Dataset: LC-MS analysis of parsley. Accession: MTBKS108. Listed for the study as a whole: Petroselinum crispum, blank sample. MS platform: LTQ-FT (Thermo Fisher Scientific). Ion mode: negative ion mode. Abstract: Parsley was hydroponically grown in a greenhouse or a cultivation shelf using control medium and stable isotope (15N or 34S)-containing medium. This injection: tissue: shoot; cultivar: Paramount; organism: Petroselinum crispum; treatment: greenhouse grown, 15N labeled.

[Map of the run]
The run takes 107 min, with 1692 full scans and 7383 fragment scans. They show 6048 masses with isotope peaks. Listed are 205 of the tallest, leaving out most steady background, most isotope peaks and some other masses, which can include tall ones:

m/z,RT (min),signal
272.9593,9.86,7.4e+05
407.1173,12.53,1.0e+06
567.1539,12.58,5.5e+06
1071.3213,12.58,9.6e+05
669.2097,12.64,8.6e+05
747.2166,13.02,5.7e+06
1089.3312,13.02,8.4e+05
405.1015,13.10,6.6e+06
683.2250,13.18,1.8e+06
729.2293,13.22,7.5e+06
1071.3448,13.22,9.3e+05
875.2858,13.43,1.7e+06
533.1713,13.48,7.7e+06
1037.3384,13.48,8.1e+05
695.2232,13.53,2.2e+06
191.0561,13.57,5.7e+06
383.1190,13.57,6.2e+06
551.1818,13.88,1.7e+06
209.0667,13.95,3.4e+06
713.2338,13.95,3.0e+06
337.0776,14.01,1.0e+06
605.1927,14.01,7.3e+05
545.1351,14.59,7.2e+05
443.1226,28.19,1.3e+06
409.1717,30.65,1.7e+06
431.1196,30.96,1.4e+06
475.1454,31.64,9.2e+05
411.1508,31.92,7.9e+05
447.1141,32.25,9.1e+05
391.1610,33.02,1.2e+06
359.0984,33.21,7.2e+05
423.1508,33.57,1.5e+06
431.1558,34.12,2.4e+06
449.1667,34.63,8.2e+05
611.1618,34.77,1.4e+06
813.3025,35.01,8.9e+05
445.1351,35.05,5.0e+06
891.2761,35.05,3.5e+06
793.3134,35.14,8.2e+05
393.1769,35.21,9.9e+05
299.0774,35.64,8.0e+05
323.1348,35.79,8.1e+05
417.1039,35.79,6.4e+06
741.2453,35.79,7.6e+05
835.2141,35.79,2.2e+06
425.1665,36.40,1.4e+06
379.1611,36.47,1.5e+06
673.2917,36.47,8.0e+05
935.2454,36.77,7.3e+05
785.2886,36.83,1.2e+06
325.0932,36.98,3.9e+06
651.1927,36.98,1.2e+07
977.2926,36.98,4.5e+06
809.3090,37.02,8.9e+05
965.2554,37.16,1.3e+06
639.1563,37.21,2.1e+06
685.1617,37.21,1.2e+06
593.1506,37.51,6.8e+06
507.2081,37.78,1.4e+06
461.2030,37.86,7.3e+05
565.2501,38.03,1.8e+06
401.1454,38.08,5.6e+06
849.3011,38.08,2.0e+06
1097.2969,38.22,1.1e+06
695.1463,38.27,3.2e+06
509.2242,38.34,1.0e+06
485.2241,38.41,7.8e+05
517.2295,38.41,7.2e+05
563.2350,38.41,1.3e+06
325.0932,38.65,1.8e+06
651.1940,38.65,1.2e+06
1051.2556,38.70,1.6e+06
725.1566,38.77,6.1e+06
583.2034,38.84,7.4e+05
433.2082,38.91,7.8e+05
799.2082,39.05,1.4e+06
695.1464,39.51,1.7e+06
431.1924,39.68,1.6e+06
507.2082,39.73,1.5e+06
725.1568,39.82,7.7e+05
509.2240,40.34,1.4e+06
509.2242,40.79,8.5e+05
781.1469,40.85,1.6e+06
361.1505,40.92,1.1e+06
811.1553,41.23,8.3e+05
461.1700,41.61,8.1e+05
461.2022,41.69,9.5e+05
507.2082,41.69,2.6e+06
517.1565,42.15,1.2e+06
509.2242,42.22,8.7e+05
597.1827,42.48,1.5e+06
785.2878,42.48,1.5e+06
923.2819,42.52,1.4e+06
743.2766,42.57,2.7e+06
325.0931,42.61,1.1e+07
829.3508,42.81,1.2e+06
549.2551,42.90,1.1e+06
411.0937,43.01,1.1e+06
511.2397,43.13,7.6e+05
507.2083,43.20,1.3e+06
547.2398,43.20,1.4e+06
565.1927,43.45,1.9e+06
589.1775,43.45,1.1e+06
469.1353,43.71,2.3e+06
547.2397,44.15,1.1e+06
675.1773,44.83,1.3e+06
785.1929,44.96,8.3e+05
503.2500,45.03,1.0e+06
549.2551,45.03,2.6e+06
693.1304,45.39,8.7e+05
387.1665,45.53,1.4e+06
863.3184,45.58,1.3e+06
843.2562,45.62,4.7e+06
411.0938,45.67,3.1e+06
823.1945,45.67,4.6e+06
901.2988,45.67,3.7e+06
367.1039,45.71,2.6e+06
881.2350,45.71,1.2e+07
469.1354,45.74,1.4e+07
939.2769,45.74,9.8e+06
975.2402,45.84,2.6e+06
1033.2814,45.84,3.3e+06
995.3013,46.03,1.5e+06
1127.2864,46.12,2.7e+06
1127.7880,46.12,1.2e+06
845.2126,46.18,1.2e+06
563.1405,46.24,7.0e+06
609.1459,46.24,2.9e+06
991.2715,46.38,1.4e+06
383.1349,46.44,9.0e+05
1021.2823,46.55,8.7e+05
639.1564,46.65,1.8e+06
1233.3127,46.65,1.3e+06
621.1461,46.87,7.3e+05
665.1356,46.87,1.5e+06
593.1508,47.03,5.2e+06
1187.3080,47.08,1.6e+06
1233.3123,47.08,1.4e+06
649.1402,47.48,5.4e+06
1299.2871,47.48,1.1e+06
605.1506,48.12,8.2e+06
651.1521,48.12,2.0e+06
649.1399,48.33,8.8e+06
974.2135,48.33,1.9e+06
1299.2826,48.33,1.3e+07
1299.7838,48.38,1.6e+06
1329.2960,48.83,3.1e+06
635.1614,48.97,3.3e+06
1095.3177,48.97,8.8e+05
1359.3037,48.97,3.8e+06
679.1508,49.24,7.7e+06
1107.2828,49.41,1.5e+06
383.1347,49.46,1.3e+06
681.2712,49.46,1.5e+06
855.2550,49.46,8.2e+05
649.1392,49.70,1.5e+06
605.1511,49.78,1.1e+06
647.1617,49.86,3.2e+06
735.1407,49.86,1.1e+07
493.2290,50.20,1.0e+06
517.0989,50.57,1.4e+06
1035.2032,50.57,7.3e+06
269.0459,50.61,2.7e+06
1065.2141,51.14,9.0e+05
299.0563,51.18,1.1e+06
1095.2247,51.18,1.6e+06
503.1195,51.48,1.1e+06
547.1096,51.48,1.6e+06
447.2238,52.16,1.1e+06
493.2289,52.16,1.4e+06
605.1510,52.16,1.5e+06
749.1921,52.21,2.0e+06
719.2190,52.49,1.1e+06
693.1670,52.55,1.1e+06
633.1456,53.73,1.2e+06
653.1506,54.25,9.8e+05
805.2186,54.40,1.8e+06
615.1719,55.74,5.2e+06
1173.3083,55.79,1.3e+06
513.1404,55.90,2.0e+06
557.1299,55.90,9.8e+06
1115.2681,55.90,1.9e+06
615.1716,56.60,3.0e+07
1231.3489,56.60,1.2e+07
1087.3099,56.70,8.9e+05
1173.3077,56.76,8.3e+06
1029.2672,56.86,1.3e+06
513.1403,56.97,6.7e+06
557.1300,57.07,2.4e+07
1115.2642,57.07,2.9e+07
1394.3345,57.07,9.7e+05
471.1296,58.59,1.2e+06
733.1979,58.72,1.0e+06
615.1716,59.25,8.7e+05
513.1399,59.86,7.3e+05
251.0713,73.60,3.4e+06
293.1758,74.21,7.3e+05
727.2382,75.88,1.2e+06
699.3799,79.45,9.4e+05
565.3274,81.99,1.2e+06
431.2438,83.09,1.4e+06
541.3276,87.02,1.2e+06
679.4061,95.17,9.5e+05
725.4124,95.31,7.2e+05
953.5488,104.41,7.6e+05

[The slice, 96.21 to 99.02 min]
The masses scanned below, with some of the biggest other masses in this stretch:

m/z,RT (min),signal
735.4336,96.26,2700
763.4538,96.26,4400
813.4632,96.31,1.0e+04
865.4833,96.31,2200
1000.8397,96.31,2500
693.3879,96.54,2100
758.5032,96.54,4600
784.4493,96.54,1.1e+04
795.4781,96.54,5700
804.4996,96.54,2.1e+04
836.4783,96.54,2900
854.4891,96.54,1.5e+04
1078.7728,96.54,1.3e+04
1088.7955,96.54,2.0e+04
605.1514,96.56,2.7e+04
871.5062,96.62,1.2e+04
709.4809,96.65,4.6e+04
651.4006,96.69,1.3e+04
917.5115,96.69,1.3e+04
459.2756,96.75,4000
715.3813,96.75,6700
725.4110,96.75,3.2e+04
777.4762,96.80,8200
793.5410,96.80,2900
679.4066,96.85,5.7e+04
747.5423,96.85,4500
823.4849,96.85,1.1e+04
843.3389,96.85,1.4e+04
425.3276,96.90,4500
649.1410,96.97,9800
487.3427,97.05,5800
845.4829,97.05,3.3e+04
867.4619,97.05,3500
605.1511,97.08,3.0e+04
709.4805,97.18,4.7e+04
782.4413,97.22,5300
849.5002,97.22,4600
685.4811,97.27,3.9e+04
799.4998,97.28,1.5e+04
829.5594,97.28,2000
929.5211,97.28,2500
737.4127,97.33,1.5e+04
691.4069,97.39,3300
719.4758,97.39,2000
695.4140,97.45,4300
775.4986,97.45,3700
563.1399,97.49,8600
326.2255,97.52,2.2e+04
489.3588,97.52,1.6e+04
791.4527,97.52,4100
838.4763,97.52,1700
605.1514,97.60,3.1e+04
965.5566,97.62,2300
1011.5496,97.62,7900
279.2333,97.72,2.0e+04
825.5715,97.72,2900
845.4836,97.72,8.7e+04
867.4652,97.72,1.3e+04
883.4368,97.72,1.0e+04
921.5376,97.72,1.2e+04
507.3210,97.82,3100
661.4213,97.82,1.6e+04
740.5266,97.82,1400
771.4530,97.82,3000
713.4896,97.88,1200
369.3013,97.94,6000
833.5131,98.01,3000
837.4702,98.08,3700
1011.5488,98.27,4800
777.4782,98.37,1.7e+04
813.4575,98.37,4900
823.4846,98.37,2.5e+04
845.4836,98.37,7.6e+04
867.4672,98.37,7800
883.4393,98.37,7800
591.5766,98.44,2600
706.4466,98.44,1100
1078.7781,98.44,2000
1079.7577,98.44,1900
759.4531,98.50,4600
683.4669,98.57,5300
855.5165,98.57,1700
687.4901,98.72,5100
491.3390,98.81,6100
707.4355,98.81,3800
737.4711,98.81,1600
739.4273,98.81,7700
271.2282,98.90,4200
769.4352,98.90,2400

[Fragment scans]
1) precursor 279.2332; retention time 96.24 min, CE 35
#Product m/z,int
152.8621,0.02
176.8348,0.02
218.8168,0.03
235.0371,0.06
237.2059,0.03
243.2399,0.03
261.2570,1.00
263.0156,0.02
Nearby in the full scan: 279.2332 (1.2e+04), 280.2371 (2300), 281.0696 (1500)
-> Ion formula probably C18H31O2-. Some main peaks are unassigned, so the spectrum may be mixed.

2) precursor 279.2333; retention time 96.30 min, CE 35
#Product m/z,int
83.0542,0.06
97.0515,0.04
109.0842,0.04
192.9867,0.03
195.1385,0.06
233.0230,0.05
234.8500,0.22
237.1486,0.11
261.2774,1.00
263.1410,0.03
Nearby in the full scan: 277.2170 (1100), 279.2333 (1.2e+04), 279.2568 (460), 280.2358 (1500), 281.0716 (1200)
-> Ion formula probably C18H31O2-. A better scan would help confirm this. Some main peaks are unassigned, so the spectrum may be mixed.

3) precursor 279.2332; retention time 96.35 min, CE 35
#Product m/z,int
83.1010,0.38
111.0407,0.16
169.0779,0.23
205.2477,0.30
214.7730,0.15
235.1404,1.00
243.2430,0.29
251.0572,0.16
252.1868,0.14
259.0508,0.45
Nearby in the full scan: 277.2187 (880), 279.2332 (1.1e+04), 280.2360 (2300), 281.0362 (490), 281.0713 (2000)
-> Ion formula probably C18H31O2-. A better scan would help confirm this. Some main peaks are unassigned, so the spectrum may be mixed.

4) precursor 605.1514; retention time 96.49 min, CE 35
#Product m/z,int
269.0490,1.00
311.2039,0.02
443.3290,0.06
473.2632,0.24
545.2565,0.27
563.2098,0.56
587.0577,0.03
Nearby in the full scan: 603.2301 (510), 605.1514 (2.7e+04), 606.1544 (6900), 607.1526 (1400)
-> Ion formula probably C28H29O15-. A better scan would help confirm this. Some main peaks are unassigned, so the spectrum may be mixed.

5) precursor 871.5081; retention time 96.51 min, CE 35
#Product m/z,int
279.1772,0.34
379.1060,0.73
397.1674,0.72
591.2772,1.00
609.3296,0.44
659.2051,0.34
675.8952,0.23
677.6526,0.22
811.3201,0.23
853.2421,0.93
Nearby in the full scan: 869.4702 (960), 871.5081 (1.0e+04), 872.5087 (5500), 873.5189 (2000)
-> Ion formula probably C45H75O16-. A better scan would help confirm this. Some main peaks are unassigned, so the spectrum may be mixed.

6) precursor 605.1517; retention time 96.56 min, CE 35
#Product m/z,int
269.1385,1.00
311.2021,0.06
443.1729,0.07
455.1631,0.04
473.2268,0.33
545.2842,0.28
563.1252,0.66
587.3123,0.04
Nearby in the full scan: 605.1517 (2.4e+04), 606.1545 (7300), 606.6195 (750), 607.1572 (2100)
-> Ion formula probably C28H29O15-. A better scan would help confirm this. Some main peaks are unassigned, so the spectrum may be mixed.

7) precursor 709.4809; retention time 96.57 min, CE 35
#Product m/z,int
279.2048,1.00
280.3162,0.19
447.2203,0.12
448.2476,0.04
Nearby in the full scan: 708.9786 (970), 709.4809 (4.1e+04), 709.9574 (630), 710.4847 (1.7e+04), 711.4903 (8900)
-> Ion formula probably C40H70O8P-. A better scan would help confirm this. Some main peaks are unassigned, so the spectrum may be mixed.

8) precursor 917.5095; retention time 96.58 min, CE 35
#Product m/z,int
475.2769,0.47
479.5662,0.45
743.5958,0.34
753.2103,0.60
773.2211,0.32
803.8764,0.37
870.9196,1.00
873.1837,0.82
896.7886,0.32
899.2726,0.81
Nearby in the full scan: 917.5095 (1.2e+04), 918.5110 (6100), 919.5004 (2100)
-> Ion formula probably C46H77O18-. A better scan would help confirm this. Some main peaks are unassigned, so the spectrum may be mixed.

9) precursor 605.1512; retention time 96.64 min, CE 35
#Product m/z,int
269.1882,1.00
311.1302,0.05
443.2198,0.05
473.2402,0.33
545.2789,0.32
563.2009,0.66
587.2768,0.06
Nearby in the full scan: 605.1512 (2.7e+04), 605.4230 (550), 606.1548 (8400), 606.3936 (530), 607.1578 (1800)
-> Ion formula probably C28H29O15-. A better scan would help confirm this. Some main peaks are unassigned, so the spectrum may be mixed.

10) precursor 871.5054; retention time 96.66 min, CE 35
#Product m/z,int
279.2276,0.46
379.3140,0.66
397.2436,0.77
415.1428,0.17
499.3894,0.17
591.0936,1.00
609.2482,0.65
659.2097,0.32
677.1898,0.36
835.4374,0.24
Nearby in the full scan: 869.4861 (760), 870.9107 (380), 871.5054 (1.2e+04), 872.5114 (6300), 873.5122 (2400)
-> Ion formula probably C45H75O16-. A better scan would help confirm this. Some main peaks are unassigned, so the spectrum may be mixed.

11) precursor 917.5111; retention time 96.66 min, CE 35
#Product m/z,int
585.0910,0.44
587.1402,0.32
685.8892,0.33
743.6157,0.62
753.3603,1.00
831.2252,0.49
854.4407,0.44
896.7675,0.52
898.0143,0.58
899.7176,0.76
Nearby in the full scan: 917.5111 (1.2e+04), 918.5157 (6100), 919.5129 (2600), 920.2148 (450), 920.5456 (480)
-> Ion formula probably C46H77O18-. A better scan would help confirm this. Some main peaks are unassigned, so the spectrum may be mixed.

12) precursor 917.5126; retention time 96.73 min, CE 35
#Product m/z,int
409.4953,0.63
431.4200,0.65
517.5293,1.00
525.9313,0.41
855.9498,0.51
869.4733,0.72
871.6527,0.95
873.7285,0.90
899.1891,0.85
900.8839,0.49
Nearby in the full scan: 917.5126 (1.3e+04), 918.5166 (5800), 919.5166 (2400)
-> Ion formula probably C46H77O18-. A better scan would help confirm this. Some main peaks are unassigned, so the spectrum may be mixed.

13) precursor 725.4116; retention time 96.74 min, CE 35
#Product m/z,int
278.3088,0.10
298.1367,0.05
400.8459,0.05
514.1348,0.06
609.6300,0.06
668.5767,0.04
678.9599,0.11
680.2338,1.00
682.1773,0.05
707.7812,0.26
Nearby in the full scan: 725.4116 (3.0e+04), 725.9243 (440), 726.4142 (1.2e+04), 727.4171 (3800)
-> Ion formula probably C38H61O13-. Some main peaks are unassigned, so the spectrum may be mixed.

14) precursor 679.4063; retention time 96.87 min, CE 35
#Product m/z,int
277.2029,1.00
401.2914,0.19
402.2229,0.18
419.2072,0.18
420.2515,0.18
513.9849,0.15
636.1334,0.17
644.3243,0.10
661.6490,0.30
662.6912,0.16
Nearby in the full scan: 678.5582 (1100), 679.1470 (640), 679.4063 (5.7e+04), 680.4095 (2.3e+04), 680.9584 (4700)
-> Comes out with scan 13, and together they fit one molecule, C37H60O11, as [M+HCOO]- there and [M-H]- here. That would make the ion C37H59O11-.
Peak formulas, by exact mass: 420.2515 = C24H36O6-•; 419.2072 = C23H31O7-; 401.2914 = C22H41O6-; 277.2029 = C14H29O5-

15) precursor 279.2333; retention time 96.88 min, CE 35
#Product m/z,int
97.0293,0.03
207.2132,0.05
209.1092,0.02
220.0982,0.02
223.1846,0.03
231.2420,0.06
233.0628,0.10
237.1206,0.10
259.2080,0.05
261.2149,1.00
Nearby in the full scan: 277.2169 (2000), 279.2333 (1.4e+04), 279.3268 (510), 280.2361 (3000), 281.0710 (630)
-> Ion formula probably C18H31O2-. A better scan would help confirm this. Some main peaks are unassigned, so the spectrum may be mixed.

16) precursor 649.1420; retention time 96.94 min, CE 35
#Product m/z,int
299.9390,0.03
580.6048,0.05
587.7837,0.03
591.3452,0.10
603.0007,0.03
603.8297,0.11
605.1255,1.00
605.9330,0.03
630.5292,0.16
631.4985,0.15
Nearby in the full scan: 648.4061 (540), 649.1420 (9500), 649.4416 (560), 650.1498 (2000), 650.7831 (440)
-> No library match. Formula candidates: C21H35N2O17P2-, score 0.17.

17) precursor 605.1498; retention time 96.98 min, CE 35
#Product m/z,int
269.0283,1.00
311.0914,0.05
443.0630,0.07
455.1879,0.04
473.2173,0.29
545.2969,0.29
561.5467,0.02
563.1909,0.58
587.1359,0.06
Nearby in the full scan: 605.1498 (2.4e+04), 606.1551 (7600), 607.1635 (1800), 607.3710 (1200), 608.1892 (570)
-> Ion formula probably C28H29O15-. A better scan would help confirm this. Some main peaks are unassigned, so the spectrum may be mixed.

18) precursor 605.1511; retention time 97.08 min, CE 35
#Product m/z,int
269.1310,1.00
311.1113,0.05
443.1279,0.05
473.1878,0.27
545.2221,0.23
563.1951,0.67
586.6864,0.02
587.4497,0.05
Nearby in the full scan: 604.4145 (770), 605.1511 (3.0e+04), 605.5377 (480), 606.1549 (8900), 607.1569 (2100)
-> Ion formula probably C28H29O15-. A better scan would help confirm this. Some main peaks are unassigned, so the spectrum may be mixed.

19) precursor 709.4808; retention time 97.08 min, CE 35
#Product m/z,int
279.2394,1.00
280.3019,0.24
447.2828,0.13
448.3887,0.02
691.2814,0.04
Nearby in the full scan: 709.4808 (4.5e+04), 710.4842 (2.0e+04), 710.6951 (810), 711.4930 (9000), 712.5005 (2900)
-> Ion formula probably C40H70O8P-. A better scan would help confirm this. Some main peaks are unassigned, so the spectrum may be mixed.

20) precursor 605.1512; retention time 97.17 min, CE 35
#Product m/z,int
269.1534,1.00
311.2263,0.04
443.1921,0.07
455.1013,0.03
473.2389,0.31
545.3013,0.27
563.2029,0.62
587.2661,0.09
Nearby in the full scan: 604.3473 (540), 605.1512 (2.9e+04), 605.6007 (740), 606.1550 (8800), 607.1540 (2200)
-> Ion formula probably C28H29O15-. A better scan would help confirm this. Some main peaks are unassigned, so the spectrum may be mixed.

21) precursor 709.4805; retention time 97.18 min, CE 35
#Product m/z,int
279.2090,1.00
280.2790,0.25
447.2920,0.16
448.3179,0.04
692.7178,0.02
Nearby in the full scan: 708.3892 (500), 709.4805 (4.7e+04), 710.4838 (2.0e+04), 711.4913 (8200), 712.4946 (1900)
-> Ion formula probably C40H70O8P-. A better scan would help confirm this.
Peak formulas, by exact mass: 279.2090 = C14H32O3P-
Candidates for C40H71O8P [M-H]-, with the chance of each: CCCCC=CCC=CCCCCCCCC(=O)OCC(COP(=O)(O)OCC)OC(=O)CCCCCCCC=CCC=CCCCCC 0.07; CCCCCC=CCC=CCCCCCCCC(=O)OCC(COP(=O)(O)OC)OC(=O)CCCCCCCC=CCC=CCCCCC 0.04; other 0.89

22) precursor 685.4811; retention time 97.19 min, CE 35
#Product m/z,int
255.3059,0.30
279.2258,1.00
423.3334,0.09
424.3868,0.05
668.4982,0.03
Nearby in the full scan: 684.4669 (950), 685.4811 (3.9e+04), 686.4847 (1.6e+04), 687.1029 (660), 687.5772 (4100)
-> Ion formula probably C38H70O8P-.
Peak formulas, by exact mass: 255.3059 = C18H39-

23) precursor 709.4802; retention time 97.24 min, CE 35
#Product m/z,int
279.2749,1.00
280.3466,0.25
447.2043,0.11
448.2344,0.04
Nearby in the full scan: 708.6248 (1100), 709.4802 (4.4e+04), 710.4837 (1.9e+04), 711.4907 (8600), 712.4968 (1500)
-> Ion formula probably C40H70O8P-. A better scan would help confirm this. Some main peaks are unassigned, so the spectrum may be mixed.

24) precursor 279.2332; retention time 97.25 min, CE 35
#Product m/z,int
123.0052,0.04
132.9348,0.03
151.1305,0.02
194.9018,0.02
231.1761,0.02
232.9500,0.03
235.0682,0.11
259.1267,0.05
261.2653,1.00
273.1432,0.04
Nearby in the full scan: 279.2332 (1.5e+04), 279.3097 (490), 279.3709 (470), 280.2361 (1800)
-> Ion formula probably C18H31O2-. A better scan would help confirm this. Some main peaks are unassigned, so the spectrum may be mixed.

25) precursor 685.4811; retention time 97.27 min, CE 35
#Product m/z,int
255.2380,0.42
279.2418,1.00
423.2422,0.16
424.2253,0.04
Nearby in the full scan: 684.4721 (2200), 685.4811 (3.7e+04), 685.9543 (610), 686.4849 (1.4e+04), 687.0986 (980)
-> Ion formula probably C38H70O8P-. A better scan would help confirm this. Some main peaks are unassigned, so the spectrum may be mixed.

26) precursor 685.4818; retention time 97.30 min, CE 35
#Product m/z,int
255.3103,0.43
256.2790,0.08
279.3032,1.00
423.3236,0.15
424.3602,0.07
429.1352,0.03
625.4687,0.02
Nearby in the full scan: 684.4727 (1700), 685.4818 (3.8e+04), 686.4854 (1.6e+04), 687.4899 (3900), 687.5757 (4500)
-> Ion formula probably C38H70O8P-. A better scan would help confirm this.

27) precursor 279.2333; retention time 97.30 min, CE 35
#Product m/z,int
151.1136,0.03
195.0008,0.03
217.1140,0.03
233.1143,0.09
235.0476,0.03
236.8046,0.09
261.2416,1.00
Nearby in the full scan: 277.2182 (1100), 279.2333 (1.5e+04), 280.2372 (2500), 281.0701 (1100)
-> Ion formula probably C18H31O2-. A better scan would help confirm this. Some main peaks are unassigned, so the spectrum may be mixed.

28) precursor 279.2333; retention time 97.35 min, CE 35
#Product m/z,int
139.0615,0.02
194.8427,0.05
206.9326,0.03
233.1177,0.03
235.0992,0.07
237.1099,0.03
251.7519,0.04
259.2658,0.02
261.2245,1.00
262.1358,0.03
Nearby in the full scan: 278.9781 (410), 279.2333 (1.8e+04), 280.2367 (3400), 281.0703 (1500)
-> Ion formula probably C18H31O2-. A better scan would help confirm this.

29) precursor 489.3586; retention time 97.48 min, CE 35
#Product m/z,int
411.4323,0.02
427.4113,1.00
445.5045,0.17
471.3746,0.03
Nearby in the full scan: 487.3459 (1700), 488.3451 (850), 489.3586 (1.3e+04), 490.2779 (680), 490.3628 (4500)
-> Ion formula probably C30H49O5-. A better scan would help confirm this. Some main peaks are unassigned, so the spectrum may be mixed.

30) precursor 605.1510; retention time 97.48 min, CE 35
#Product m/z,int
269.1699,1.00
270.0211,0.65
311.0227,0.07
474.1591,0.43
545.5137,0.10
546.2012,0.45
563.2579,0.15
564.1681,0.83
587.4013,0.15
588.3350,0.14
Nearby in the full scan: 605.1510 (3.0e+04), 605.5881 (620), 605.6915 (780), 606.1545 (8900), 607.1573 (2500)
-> Ion formula probably C28H29O15-. A better scan would help confirm this. Some main peaks are unassigned, so the spectrum may be mixed.

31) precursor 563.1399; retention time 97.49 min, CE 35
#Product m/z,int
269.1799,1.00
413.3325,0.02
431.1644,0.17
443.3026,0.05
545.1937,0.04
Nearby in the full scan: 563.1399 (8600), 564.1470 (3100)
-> Ion formula probably C26H27O14-. A better scan would help confirm this. Some main peaks are unassigned, so the spectrum may be mixed.

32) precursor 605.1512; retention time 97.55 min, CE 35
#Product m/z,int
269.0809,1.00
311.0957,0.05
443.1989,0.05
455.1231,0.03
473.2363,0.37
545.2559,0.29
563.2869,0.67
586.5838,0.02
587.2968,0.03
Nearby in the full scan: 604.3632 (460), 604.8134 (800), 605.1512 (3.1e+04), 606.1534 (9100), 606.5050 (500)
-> Ion formula probably C28H29O15-. A better scan would help confirm this. Some main peaks are unassigned, so the spectrum may be mixed.

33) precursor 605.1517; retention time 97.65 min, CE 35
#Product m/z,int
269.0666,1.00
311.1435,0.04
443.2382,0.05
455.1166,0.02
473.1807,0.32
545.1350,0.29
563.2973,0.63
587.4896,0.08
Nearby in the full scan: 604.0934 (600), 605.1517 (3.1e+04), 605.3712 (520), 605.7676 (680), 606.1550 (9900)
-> Ion formula probably C28H29O15-. A better scan would help confirm this.
Peak formulas, by exact mass: 473.1807 = C25H29O9- (loss of C3O6); 311.1435 = C23H19O-; 269.0666 = C12H13O7-

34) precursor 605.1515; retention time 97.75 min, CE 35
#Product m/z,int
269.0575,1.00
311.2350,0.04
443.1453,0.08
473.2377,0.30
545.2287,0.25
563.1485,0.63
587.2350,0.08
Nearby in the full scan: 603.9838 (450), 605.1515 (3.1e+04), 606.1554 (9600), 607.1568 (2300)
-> Ion formula probably C28H29O15-. A better scan would help confirm this. Some main peaks are unassigned, so the spectrum may be mixed.

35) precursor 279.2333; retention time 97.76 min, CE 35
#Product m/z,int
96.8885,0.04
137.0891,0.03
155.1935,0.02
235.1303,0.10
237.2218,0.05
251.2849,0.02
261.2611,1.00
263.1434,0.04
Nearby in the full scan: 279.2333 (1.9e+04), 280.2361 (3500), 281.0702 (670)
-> Ion formula probably C18H31O2-. A better scan would help confirm this. Some main peaks are unassigned, so the spectrum may be mixed.

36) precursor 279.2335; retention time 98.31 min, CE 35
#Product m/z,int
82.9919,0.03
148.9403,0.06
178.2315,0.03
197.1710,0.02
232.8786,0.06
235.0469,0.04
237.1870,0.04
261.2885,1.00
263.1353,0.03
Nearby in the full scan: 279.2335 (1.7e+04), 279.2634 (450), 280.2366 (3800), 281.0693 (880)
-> Ion formula C18H31O2-; adduct and structure open. A better scan would help confirm this. Some main peaks are unassigned, so the spectrum may be mixed.

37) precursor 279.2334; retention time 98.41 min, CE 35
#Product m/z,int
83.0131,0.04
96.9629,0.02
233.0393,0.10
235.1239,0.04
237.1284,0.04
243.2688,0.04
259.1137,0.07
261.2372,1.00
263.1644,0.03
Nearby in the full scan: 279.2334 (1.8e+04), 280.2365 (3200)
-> Ion formula C18H31O2-; adduct and structure open. A better scan would help confirm this. Some main peaks are unassigned, so the spectrum may be mixed.

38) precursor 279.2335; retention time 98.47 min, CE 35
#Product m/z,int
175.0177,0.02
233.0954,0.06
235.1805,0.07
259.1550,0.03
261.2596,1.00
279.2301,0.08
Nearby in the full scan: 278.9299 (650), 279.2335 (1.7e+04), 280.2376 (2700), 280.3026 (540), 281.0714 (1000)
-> Ion formula C18H31O2-; adduct and structure open. A better scan would help confirm this. Some main peaks are unassigned, so the spectrum may be mixed.

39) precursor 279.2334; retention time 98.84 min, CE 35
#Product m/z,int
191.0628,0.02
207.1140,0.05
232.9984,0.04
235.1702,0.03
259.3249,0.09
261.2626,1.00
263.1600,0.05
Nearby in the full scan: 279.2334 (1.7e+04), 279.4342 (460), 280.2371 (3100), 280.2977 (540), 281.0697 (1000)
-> Ion formula probably C18H31O2-. A better scan would help confirm this. Some main peaks are unassigned, so the spectrum may be mixed.

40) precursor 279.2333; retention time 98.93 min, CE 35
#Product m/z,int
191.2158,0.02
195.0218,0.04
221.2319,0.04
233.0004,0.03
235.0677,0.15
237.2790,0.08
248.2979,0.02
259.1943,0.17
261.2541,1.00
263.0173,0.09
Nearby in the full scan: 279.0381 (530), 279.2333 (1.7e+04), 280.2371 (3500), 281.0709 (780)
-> Ion formula probably C18H31O2-. A better scan would help confirm this. Some main peaks are unassigned, so the spectrum may be mixed.

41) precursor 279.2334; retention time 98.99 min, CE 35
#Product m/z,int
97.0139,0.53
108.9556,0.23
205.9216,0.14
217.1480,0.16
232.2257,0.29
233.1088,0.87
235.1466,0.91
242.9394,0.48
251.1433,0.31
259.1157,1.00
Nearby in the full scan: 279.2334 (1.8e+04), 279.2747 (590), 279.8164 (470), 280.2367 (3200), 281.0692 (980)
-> Ion formula probably C18H31O2-. A better scan would help confirm this. Some main peaks are unassigned, so the spectrum may be mixed.

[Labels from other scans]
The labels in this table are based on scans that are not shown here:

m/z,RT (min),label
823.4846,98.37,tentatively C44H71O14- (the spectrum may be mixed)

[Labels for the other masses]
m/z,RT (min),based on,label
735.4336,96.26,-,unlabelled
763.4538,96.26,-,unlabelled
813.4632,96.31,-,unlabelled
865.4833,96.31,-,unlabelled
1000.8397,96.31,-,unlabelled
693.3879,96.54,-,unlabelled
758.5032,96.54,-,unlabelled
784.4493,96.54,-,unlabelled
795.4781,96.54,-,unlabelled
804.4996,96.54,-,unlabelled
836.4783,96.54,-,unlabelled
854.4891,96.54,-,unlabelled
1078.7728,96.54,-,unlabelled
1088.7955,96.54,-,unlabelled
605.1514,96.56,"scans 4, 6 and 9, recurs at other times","tentatively C28H29O15- (the spectrum may be mixed) (perhaps background, or a peak's tail)"
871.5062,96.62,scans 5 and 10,tentatively C45H75O16- (the spectrum may be mixed)
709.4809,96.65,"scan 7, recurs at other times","tentatively C40H70O8P- (the spectrum may be mixed) (perhaps background, or a peak's tail)"
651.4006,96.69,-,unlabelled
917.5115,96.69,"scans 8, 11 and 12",tentatively C46H77O18- (the spectrum may be mixed)
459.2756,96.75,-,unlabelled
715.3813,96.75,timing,probably [M+Cl]- of the molecule that gives 679.4066 (tentatively C37H60O11)
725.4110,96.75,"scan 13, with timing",probably [M+HCOO]- of the molecule that gives 679.4066 (tentatively C37H60O11)
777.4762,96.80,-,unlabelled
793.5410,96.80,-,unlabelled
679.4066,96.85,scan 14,"tentatively C37H59O11-, which with 725.4110 and 715.3813 fits [M-H]- of C37H60O11"
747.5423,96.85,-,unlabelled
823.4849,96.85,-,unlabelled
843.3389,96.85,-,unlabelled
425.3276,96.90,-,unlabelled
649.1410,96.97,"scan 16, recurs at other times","unlabelled (perhaps background, or a peak's tail)"
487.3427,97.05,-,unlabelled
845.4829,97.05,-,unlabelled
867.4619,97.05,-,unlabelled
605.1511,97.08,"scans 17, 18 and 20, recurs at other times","tentatively C28H29O15- (the spectrum may be mixed) (perhaps background, or a peak's tail)"
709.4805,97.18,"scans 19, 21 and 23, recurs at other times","tentatively C40H70O8P- (the spectrum may be mixed) (perhaps background, or a peak's tail)"
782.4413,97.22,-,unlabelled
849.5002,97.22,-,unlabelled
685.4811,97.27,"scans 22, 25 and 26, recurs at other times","tentatively C38H70O8P- (perhaps background, or a peak's tail)"
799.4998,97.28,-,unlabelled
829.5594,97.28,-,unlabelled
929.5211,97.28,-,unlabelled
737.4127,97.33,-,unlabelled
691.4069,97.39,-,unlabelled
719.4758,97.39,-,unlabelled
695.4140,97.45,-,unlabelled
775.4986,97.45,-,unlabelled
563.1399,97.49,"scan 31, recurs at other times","tentatively C26H27O14- (the spectrum may be mixed) (perhaps background, or a peak's tail)"
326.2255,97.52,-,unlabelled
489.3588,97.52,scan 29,tentatively C30H49O5- (the spectrum may be mixed)
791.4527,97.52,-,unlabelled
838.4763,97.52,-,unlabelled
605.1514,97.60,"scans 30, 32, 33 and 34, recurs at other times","tentatively C28H29O15- (the spectrum may be mixed) (perhaps background, or a peak's tail)"
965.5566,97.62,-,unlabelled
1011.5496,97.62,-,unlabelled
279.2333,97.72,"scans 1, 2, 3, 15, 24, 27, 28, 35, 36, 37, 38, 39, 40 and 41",tentatively C18H31O2- (the spectrum may be mixed)
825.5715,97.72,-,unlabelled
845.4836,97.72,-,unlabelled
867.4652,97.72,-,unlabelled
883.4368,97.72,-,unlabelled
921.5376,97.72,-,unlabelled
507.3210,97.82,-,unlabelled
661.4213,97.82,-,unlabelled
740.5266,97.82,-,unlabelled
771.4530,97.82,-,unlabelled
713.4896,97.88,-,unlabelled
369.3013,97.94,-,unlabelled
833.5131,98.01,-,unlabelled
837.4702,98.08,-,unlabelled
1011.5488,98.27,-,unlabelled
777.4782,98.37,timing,probably [M-H]- of the molecule that gives 823.4846 (tentatively C43H70O12)
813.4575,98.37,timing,probably [M+Cl]- of the molecule that gives 823.4846 (tentatively C43H70O12)
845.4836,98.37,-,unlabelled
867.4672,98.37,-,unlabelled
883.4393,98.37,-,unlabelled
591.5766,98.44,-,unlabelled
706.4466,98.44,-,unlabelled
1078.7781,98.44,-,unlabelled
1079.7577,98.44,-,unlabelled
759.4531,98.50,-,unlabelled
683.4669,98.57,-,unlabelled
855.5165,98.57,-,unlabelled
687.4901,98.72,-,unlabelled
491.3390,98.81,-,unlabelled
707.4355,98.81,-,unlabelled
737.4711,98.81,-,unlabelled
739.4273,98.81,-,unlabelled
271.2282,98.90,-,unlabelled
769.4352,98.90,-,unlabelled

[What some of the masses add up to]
- At 96.85 min, 3 masses probably come from one molecule, C37H60O11: 679.4066 [M-H]-, 725.4110 [M+HCOO]- and 715.3813 [M+Cl]-.
- At 98.37 min, 3 masses probably come from one molecule, C43H70O12: 823.4846 [M+HCOO]-, 777.4782 [M-H]- and 813.4575 [M+Cl]-.